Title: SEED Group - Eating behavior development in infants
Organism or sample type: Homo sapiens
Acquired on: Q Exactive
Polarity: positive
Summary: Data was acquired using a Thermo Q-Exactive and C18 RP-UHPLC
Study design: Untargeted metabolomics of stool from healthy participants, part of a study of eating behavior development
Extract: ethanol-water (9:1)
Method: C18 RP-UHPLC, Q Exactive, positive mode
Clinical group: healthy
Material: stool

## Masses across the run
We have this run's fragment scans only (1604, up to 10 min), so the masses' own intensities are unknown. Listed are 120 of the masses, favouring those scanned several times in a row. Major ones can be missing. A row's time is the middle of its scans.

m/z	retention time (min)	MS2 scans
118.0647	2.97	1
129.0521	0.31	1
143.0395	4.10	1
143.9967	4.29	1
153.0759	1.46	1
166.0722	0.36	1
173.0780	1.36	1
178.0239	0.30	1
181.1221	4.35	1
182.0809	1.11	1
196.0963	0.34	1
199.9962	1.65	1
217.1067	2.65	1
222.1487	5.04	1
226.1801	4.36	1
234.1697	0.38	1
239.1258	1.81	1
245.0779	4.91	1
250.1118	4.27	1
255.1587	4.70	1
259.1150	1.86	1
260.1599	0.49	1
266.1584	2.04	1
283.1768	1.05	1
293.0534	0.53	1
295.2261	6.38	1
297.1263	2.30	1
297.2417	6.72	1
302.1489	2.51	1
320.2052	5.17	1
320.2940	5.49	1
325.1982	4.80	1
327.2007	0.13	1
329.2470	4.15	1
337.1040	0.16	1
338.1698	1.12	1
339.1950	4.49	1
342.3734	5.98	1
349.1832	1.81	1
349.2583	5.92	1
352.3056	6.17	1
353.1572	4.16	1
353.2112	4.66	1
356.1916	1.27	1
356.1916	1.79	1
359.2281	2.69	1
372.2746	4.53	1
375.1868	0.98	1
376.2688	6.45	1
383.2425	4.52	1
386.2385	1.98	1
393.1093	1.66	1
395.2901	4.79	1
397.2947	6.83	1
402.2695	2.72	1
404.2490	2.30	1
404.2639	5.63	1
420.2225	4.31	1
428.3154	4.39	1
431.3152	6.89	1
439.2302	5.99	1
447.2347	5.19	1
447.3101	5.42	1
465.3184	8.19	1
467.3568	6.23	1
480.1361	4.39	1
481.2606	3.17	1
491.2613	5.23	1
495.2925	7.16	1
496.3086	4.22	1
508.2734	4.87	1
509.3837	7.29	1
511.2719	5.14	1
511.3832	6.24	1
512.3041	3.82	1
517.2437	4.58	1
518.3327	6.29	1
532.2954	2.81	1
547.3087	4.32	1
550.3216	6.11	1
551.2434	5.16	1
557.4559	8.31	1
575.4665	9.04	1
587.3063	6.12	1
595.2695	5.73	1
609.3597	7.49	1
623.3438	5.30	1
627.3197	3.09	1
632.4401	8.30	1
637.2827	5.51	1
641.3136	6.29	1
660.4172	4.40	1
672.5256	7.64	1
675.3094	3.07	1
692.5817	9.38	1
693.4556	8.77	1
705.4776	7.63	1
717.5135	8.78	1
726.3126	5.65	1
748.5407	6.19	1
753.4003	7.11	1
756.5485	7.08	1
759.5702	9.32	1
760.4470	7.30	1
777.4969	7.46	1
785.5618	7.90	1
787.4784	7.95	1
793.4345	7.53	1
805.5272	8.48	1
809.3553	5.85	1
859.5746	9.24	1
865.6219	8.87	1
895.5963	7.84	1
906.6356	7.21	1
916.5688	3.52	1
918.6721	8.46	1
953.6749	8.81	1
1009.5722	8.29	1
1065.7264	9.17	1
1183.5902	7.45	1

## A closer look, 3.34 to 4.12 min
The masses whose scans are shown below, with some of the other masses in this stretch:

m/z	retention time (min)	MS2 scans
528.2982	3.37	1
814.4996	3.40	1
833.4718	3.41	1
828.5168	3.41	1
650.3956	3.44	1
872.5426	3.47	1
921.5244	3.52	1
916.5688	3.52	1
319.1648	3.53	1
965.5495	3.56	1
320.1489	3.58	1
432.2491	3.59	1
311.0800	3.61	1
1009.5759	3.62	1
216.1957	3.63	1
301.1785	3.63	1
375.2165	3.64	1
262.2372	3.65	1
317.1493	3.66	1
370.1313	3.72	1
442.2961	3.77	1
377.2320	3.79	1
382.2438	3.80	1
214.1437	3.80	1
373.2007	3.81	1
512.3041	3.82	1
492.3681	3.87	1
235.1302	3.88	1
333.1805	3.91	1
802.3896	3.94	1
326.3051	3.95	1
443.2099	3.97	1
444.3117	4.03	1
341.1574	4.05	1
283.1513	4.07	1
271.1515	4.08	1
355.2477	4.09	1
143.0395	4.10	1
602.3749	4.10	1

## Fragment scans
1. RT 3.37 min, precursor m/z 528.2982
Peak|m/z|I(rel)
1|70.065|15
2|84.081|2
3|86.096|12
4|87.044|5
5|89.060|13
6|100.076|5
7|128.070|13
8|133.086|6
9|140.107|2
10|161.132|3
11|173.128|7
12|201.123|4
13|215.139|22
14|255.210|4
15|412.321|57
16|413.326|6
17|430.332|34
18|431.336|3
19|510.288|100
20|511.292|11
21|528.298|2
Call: C27H46NO7S+; most likely C27H45NO7S as [M+H]+. No structure assigned. (p = 0.91). Class: Steroids and steroid derivatives.
Fragment ions:
528.298 precursor
510.288 C27H44NO6S+ (loss of H2O)
430.332 C27H44NO3+ (loss of H2O4S)
255.210 C19H27+
128.070 C6H10NO2+
100.076 C5H10NO+
87.044 C4H7O2+
86.096 C5H12N+
70.065 C4H8N+

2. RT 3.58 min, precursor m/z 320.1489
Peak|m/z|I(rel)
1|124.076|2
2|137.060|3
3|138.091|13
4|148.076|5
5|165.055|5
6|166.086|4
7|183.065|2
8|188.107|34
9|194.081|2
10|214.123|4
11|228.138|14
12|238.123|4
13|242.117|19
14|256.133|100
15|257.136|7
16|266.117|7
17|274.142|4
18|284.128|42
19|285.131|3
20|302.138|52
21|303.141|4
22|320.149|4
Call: C17H22NO5+; most likely C17H21NO5 as [M+H]+. No structure assigned. (p = 0.87).
Fragment ions:
320.149 precursor
302.138 C17H20NO4+ (loss of H2O)
284.128 C17H18NO3+ (loss of 2 H2O)
266.117 C17H16NO2+ (loss of 3 H2O)
256.133 C16H18NO2+ (loss of CH2O2 + H2O)
242.117 C15H16NO2+ (loss of C2H6O3)
228.138 C15H18NO+ (loss of C2H4O4)
214.123 C14H16NO+
188.107 C12H14NO+
166.086 C9H12NO2+
165.055 C9H9O3+
148.076 C9H10NO+
138.091 C8H12NO+

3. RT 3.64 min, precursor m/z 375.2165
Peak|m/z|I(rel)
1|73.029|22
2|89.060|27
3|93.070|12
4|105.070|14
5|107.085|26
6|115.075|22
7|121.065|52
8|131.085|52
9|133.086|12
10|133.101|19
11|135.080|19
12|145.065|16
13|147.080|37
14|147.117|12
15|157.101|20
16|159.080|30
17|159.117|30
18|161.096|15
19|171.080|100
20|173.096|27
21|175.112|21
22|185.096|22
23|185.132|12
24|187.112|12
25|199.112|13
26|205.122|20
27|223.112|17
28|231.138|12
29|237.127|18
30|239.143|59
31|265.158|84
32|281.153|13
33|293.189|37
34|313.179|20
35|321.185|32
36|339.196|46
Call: C22H31O5+; most likely C22H30O5 as [M+H]+. No structure assigned. (p = 0.92). Class: Steroids and steroid derivatives.
Fragment ions:
339.196 C22H27O3+ (loss of 2 H2O)
321.185 C22H25O2+ (loss of 3 H2O)
313.179 C20H25O3+ (loss of C2H6O2)
293.189 C21H25O+
281.153 C19H21O2+
265.158 C19H21O+
239.143 C17H19O+
231.138 C15H19O2+
205.122 C13H17O2+
199.112 C14H15O+
187.112 C13H15O+
185.132 C14H17+
185.096 C13H13O+
175.112 C12H15O+
173.096 C12H13O+
171.080 C12H11O+
161.096 C11H13O+
159.117 C12H15+
159.080 C11H11O+
157.101 C12H13+
147.117 C11H15+
147.080 C10H11O+
145.065 C10H9O+
135.080 C9H11O+
131.085 C10H11+
121.065 C8H9O+
115.075 C6H11O2+
107.085 C8H11+
105.070 C8H9+
93.070 C7H9+
73.029 C3H5O2+
Structure candidates for C22H30O5 [M+H]+, most likely first:
CC(O)C(=O)C1(O)CCC2C3CCC4=CC(=O)C=CC4(C)C3C(O)CC21C (0.08)
Bendigole D, CC(C(=O)O)C1CCC2C3C(O)CC4=CC(=O)C=CC4(C)C3CC(O)C12C (0.07)
CC12C=CC(=O)C=C1CC(O)C1C2CCC2(C)C1CCC2(O)CCC(=O)O (0.04)
CC12C=CC(=O)C=C1CCC1C2C(O)CC2(C)C(C(O)C(=O)CO)CCC12 (0.03)
something else (0.78)

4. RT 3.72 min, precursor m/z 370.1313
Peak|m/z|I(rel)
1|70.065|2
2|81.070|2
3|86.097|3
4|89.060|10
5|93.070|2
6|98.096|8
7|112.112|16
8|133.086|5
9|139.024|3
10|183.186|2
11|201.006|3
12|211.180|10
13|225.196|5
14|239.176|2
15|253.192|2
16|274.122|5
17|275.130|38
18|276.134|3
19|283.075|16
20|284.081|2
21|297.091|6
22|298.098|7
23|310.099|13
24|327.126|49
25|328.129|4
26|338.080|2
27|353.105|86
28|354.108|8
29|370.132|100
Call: Formula only (level 4): C19H20N3O3P, [M+H]+.
Fragment ions:
370.132 precursor
353.105 C19H18N2O3P+ (loss of NH3)
112.112 C7H14N+
98.096 C6H12N+

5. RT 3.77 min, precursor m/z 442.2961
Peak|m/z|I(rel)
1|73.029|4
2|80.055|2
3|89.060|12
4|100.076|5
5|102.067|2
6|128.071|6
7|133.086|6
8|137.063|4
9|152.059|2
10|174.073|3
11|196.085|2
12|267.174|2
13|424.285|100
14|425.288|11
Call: C27H40NO4+; most likely C27H39NO4 as [M+H]+. No structure assigned. (p = 0.96).
Fragment ions:
424.285 C27H38NO3+ (loss of H2O)
128.071 C6H10NO2+
100.076 C5H10NO+
73.029 C3H5O2+

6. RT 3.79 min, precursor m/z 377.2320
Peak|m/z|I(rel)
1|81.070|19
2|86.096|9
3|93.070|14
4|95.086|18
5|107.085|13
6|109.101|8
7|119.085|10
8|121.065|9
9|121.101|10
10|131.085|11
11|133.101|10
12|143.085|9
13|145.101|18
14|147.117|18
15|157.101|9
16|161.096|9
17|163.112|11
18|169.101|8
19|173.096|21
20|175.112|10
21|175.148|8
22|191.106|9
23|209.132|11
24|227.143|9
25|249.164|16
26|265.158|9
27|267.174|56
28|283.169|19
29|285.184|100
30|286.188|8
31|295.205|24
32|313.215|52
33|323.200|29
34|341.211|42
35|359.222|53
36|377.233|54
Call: C22H33O5+; most likely C22H32O5 as [M+H]+. No structure assigned. (p = 0.84).
Fragment ions:
377.233 precursor
359.222 C22H31O4+ (loss of H2O)
341.211 C22H29O3+ (loss of 2 H2O)
323.200 C22H27O2+ (loss of 3 H2O)
313.215 C21H29O2+ (loss of CH2O2 + H2O)
295.205 C21H27O+
285.184 C19H25O2+ (loss of C3H8O3)
283.169 C19H23O2+
267.174 C19H23O+
265.158 C19H21O+
249.164 C19H21+
227.143 C16H19O+
191.106 C12H15O2+
175.148 C13H19+
175.112 C12H15O+
173.096 C12H13O+
169.101 C13H13+
163.112 C11H15O+
161.096 C11H13O+
157.101 C12H13+
147.117 C11H15+
145.101 C11H13+
143.085 C11H11+
131.085 C10H11+
121.065 C8H9O+
119.085 C9H11+
109.101 C8H13+
107.085 C8H11+
95.086 C7H11+
93.070 C7H9+
81.070 C6H9+
Structure candidates for C22H32O5 [M+H]+, most likely first:
CC(C(=O)O)C1CCC2C3=CC(=O)C4CC(O)C(O)CC4(C)C3CCC21C (in silico) (0.09)
CC1C(=O)OC2CC3C4CC(=O)C5(O)CC(O)CCC5(C)C4CCC3(C)C21 (0.07)
CC(C(=O)O)C1CCC2C3C(O)C(=O)C4CC(=O)CCC4(C)C3CCC12C (in silico) (0.04)
something else (0.80)

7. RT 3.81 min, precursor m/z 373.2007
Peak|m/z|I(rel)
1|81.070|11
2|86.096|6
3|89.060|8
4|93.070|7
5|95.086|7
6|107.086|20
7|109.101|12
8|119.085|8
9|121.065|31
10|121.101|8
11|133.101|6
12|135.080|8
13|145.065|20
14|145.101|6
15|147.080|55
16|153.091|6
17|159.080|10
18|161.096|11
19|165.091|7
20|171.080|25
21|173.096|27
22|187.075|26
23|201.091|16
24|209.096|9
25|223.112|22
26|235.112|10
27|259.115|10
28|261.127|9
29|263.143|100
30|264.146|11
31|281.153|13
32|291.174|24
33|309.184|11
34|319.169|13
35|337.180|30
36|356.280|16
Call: The ion is C22H29O5+. (p = 0.99). Class: Steroids and steroid derivatives.
Fragment ions:
337.180 C22H25O3+ (loss of 2 H2O)
319.169 C22H23O2+ (loss of 3 H2O)
309.184 C21H25O2+ (loss of CH2O2 + H2O)
291.174 C21H23O+
281.153 C19H21O2+ (loss of C3H8O3)
263.143 C19H19O+
261.127 C19H17O+
223.112 C16H15O+
209.096 C15H13O+
201.091 C13H13O2+
187.075 C12H11O2+
173.096 C12H13O+
171.080 C12H11O+
165.091 C10H13O2+
161.096 C11H13O+
159.080 C11H11O+
153.091 C9H13O2+
147.080 C10H11O+
145.101 C11H13+
145.065 C10H9O+
135.080 C9H11O+
121.065 C8H9O+
119.085 C9H11+
109.101 C8H13+
107.086 C8H11+
95.086 C7H11+
93.070 C7H9+
81.070 C6H9+

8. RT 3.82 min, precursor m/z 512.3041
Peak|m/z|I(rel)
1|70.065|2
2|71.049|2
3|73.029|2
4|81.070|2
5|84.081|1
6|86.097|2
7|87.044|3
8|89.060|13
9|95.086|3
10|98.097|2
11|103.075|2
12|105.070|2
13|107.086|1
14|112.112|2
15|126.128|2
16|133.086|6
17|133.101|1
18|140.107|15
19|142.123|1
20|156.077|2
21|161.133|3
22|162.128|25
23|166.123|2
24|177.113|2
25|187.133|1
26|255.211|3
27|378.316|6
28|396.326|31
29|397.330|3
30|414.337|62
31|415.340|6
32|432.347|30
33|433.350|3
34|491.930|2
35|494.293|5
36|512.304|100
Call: Tentative composition C27H46NO6S+. (p = 0.69).
Fragment ions:
512.304 precursor
494.293 C27H44NO5S+ (loss of H2O)
432.347 C27H46NO3+ (loss of SO3)
414.337 C27H44NO2+ (loss of H2O4S)
255.211 C19H27+
162.128 C11H16N+
161.133 C12H17+
140.107 C8H14NO+
95.086 C7H11+
87.044 C4H7O2+
70.065 C4H8N+

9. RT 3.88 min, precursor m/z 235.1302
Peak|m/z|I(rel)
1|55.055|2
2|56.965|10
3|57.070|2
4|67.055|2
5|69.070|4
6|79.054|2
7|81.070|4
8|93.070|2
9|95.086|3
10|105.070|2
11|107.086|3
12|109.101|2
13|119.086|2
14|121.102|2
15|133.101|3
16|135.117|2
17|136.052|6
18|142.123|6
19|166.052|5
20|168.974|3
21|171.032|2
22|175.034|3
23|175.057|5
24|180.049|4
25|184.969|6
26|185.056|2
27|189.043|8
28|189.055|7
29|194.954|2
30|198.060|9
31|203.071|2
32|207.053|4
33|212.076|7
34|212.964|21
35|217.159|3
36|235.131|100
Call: Tentative composition C12H20NaO3+. A better scan would help confirm this.

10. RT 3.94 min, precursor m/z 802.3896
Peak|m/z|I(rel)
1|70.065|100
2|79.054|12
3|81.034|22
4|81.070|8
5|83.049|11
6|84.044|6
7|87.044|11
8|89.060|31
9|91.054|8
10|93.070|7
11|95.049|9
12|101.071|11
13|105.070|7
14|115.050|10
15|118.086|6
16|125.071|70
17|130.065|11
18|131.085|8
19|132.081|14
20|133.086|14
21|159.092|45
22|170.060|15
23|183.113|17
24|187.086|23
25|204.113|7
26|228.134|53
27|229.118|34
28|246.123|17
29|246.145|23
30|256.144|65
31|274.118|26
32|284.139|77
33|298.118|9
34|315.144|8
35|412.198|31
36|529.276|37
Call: C40H52N9O9+; most likely C40H51N9O9 as [M+H]+. No structure assigned. A better scan would help confirm this. (p = 0.83).
Fragment ions:
529.276 C26H37N6O6+
298.118 C16H16N3O3+
284.139 C16H18N3O2+
274.118 C14H16N3O3+
256.144 C15H18N3O+
246.123 C13H16N3O2+
229.118 C10H17N2O4+
228.134 C10H18N3O3+
204.113 C11H14N3O+
187.086 C11H11N2O+
183.113 C9H15N2O2+
170.060 C11H8NO+
159.092 C10H11N2+
132.081 C9H10N+
131.085 C10H11+
130.065 C9H8N+
125.071 C6H9N2O+
118.086 C5H12NO2+
115.050 C4H7N2O2+
105.070 C8H9+
101.071 C4H9N2O+
95.049 C6H7O+
93.070 C7H9+
91.054 C7H7+
87.044 C4H7O2+
84.044 C4H6NO+
83.049 C5H7O+
81.070 C6H9+
81.034 C5H5O+
79.054 C6H7+
70.065 C4H8N+
Structure candidates for C40H51N9O9 [M+H]+, most likely first:
CC(C)C(NC(=O)C(CCC(N)=O)NC(=O)C(Cc1c[nH]c2ccccc12)NC(=O)C1CCCN1C(=O)C(Cc1c[nH]c2ccccc12)NC(=O)C(N)CO)C(=O)O (in silico) (0.10)
something else (0.90)

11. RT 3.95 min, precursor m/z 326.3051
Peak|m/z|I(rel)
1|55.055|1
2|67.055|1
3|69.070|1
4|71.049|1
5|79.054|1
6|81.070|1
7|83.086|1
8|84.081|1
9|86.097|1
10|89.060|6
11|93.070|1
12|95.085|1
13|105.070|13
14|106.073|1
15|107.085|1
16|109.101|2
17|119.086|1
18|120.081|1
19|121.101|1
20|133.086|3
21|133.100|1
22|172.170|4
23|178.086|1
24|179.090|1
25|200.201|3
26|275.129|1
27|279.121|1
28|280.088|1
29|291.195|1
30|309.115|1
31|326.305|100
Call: Tentative composition C20H40NO2+. Another ion of the same compound would help confirm this. (p = 0.64).
Fragment ions:
326.305 precursor
200.201 C12H26NO+
172.170 C10H22NO+
120.081 C8H10N+
119.086 C9H11+
109.101 C8H13+
107.085 C8H11+
105.070 C8H9+
95.085 C7H11+
93.070 C7H9+
86.097 C5H12N+
84.081 C5H10N+
83.086 C6H11+
81.070 C6H9+
79.054 C6H7+
71.049 C4H7O+
69.070 C5H9+
67.055 C5H7+
55.055 C4H7+

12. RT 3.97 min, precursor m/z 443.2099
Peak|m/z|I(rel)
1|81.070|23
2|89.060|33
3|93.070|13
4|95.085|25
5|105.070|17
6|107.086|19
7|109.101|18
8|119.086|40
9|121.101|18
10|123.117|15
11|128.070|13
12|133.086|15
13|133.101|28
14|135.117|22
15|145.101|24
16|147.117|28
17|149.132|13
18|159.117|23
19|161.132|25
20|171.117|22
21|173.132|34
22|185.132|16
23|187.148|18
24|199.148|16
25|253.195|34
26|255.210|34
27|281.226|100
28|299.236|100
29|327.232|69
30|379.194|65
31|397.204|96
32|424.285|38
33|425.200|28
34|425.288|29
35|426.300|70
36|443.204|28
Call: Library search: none. No confident formula. Losses from the precursor: H2O to 425.200, CH2O2 to 397.204, CH2O2 + H2O to 379.194. Low-mass fragments fit 173.132 C13H17+, 171.117 C13H15+, 161.132 C12H17+, 159.117 C12H15+, 149.132 C11H17+, 147.117 C11H15+, 145.101 C11H13+, 135.117 C10H15+, 128.070 C6H10NO2+, 123.117 C9H15+, 119.086 C9H11+, 109.101 C8H13+, 107.086 C8H11+, 105.070 C8H9+, 95.085 C7H11+, 93.070 C7H9+, 89.060 C4H9O2+, 81.070 C6H9+. Often a marker: 89.060 (polyethylene glycol unit); isomers are possible.

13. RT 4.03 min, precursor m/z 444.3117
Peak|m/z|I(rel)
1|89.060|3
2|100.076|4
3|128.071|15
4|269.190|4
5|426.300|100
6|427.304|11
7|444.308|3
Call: C27H42NO4+; most likely C27H41NO4 as [M+H]+. No structure assigned. (p = 0.92).
Fragment ions:
444.308 precursor
426.300 C27H40NO3+ (loss of H2O)
128.071 C6H10NO2+
100.076 C5H10NO+

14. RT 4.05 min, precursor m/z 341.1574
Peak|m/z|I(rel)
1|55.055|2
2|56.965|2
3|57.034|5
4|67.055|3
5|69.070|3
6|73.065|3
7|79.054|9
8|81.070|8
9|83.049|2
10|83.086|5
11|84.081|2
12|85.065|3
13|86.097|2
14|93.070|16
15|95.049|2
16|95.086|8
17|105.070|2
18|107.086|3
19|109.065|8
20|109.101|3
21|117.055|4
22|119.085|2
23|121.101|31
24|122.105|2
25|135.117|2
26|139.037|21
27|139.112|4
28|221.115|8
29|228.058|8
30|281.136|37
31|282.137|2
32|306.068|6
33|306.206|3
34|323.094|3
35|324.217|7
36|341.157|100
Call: C15H26NaO7+; most likely C15H26O7 as [M+Na]+. No structure assigned. (p = 0.79).
Fragment ions:
341.157 precursor
281.136 C13H22NaO5+ (loss of C2H4O2)
221.115 C11H18NaO3+
139.112 C9H15O+
139.037 C5H8NaO3+
135.117 C10H15+
119.085 C9H11+
117.055 C5H9O3+
109.101 C8H13+
109.065 C7H9O+
107.086 C8H11+
105.070 C8H9+
95.086 C7H11+
95.049 C6H7O+
93.070 C7H9+
85.065 C5H9O+
83.086 C6H11+
83.049 C5H7O+
81.070 C6H9+
79.054 C6H7+
73.065 C4H9O+
69.070 C5H9+
67.055 C5H7+
57.034 C3H5O+
55.055 C4H7+

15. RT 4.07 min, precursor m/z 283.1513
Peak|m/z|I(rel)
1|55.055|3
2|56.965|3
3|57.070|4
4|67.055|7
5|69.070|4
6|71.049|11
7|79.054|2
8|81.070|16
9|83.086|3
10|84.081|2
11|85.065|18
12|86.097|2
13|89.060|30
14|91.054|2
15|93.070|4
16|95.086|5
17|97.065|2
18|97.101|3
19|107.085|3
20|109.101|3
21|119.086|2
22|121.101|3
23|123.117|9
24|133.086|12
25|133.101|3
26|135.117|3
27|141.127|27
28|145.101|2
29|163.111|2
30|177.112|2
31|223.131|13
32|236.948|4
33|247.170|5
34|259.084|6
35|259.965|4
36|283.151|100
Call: Tentative composition C13H24NaO5+. (p = 0.83).
Fragment ions:
283.151 precursor
223.131 C11H20NaO3+ (loss of C2H4O2)
177.112 C8H17O4+
145.101 C11H13+
141.127 C9H17O+
135.117 C10H15+
123.117 C9H15+
119.086 C9H11+
109.101 C8H13+
107.085 C8H11+
97.101 C7H13+
97.065 C6H9O+
95.086 C7H11+
93.070 C7H9+
91.054 C7H7+
89.060 C4H9O2+
85.065 C5H9O+
83.086 C6H11+
81.070 C6H9+
79.054 C6H7+
71.049 C4H7O+
69.070 C5H9+
67.055 C5H7+
57.070 C4H9+
55.055 C4H7+

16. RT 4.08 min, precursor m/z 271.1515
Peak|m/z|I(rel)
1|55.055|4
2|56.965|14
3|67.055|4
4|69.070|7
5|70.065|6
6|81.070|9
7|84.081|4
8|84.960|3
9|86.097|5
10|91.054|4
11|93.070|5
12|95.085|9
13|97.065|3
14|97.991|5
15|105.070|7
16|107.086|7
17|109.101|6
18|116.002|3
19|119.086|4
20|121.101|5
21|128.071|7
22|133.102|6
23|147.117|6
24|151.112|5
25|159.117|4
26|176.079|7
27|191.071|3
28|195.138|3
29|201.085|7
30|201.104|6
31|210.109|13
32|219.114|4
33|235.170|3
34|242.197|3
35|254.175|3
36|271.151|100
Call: Likely inorganic or metal-containing ion. A better scan would help confirm this. (p = 0.78)

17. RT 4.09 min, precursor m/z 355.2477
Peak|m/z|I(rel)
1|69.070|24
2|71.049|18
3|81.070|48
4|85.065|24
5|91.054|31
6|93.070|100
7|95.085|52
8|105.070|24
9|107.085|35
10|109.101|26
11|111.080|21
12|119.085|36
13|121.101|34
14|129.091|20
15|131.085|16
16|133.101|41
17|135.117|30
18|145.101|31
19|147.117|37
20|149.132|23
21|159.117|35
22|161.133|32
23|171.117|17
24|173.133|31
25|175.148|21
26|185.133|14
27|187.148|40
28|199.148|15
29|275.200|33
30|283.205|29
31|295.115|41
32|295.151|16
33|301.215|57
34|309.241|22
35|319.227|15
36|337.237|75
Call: Tentatively CC1CCC2(CO)C(C(=O)O)=CCCC2C1(C)CCC(CO)CCO or a related isomer (C20H34O5, [M+H]+). (p = 0.50).
Fragment ions:
337.237 C20H33O4+ (loss of H2O)
319.227 C20H31O3+ (loss of 2 H2O)
309.241 C19H33O3+ (loss of CH2O2)
301.215 C20H29O2+ (loss of 3 H2O)
283.205 C20H27O+
275.200 C18H27O2+
187.148 C14H19+
185.133 C14H17+
175.148 C13H19+
173.133 C13H17+
171.117 C13H15+
161.133 C12H17+
159.117 C12H15+
149.132 C11H17+
147.117 C11H15+
145.101 C11H13+
135.117 C10H15+
131.085 C10H11+
129.091 C7H13O2+
119.085 C9H11+
111.080 C7H11O+
109.101 C8H13+
107.085 C8H11+
105.070 C8H9+
95.085 C7H11+
93.070 C7H9+
91.054 C7H7+
85.065 C5H9O+
81.070 C6H9+
71.049 C4H7O+
69.070 C5H9+
Structure candidates for C20H34O5 [M+H]+, most likely first:
CC1CCC2(CO)C(C(=O)O)=CCCC2C1(C)CCC(CO)CCO (0.15)
something else (0.85)

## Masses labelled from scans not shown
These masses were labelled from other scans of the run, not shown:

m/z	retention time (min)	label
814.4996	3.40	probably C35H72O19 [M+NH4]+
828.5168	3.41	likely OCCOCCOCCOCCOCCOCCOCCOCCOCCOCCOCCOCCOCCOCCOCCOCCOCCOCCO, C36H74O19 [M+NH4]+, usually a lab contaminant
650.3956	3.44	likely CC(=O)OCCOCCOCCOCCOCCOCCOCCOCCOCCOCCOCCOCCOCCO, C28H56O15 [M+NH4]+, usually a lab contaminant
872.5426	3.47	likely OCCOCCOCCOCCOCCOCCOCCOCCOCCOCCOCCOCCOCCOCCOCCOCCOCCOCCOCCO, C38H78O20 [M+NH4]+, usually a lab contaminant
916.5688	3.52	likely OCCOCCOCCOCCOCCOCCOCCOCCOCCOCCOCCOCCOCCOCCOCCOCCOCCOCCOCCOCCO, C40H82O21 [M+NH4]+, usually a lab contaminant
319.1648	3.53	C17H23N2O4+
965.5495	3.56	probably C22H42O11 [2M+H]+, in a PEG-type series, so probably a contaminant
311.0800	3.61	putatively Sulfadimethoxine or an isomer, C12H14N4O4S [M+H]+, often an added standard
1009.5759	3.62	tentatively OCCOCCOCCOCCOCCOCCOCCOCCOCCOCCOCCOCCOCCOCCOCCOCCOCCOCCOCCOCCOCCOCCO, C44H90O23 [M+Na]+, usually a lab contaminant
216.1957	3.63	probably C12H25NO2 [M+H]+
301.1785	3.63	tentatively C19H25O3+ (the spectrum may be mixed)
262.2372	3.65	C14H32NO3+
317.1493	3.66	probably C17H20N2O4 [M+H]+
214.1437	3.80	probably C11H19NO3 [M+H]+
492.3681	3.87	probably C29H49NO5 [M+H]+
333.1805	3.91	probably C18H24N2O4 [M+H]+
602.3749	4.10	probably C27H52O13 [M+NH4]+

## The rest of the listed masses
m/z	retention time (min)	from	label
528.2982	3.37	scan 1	probably C27H45NO7S [M+H]+
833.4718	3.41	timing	probably [M+Na]+ of the molecule that gives 828.5168 (C36H74O19), usually a lab contaminant
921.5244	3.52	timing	probably [M+Na]+ of the molecule that gives 916.5688 (C40H82O21), usually a lab contaminant
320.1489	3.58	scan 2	probably C17H21NO5 [M+H]+
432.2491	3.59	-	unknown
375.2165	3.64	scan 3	probably C22H30O5 [M+H]+
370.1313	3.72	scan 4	probably C19H20N3O3P [M+H]+
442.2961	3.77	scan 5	probably C27H39NO4 [M+H]+
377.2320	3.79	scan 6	probably C22H32O5 [M+H]+
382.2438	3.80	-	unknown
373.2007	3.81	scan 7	C22H29O5+
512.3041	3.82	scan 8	tentatively C27H46NO6S+
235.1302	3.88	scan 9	tentatively C12H20NaO3+
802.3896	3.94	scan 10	probably C40H51N9O9 [M+H]+
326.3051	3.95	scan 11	tentatively C20H40NO2+
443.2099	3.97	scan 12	unknown
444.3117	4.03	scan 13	probably C27H41NO4 [M+H]+
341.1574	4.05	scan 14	probably C15H26O7 [M+Na]+
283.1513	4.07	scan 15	tentatively C13H24NaO5+
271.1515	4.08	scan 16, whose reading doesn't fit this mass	unknown
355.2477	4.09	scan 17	tentatively CC1CCC2(CO)C(C(=O)O)=CCCC2C1(C)CCC(CO)CCO or an isomer, C20H34O5 [M+H]+
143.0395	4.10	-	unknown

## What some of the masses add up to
- At 3.41 min, 2 masses probably come from one molecule, likely OCCOCCOCCOCCOCCOCCOCCOCCOCCOCCOCCOCCOCCOCCOCCOCCOCCOCCO (C36H74O19), usually a lab contaminant: 828.5168 [M+NH4]+ and 833.4718 [M+Na]+.
- At 3.52 min, 2 masses probably come from one molecule, likely OCCOCCOCCOCCOCCOCCOCCOCCOCCOCCOCCOCCOCCOCCOCCOCCOCCOCCOCCOCCO (C40H82O21), usually a lab contaminant: 916.5688 [M+NH4]+ and 921.5244 [M+Na]+.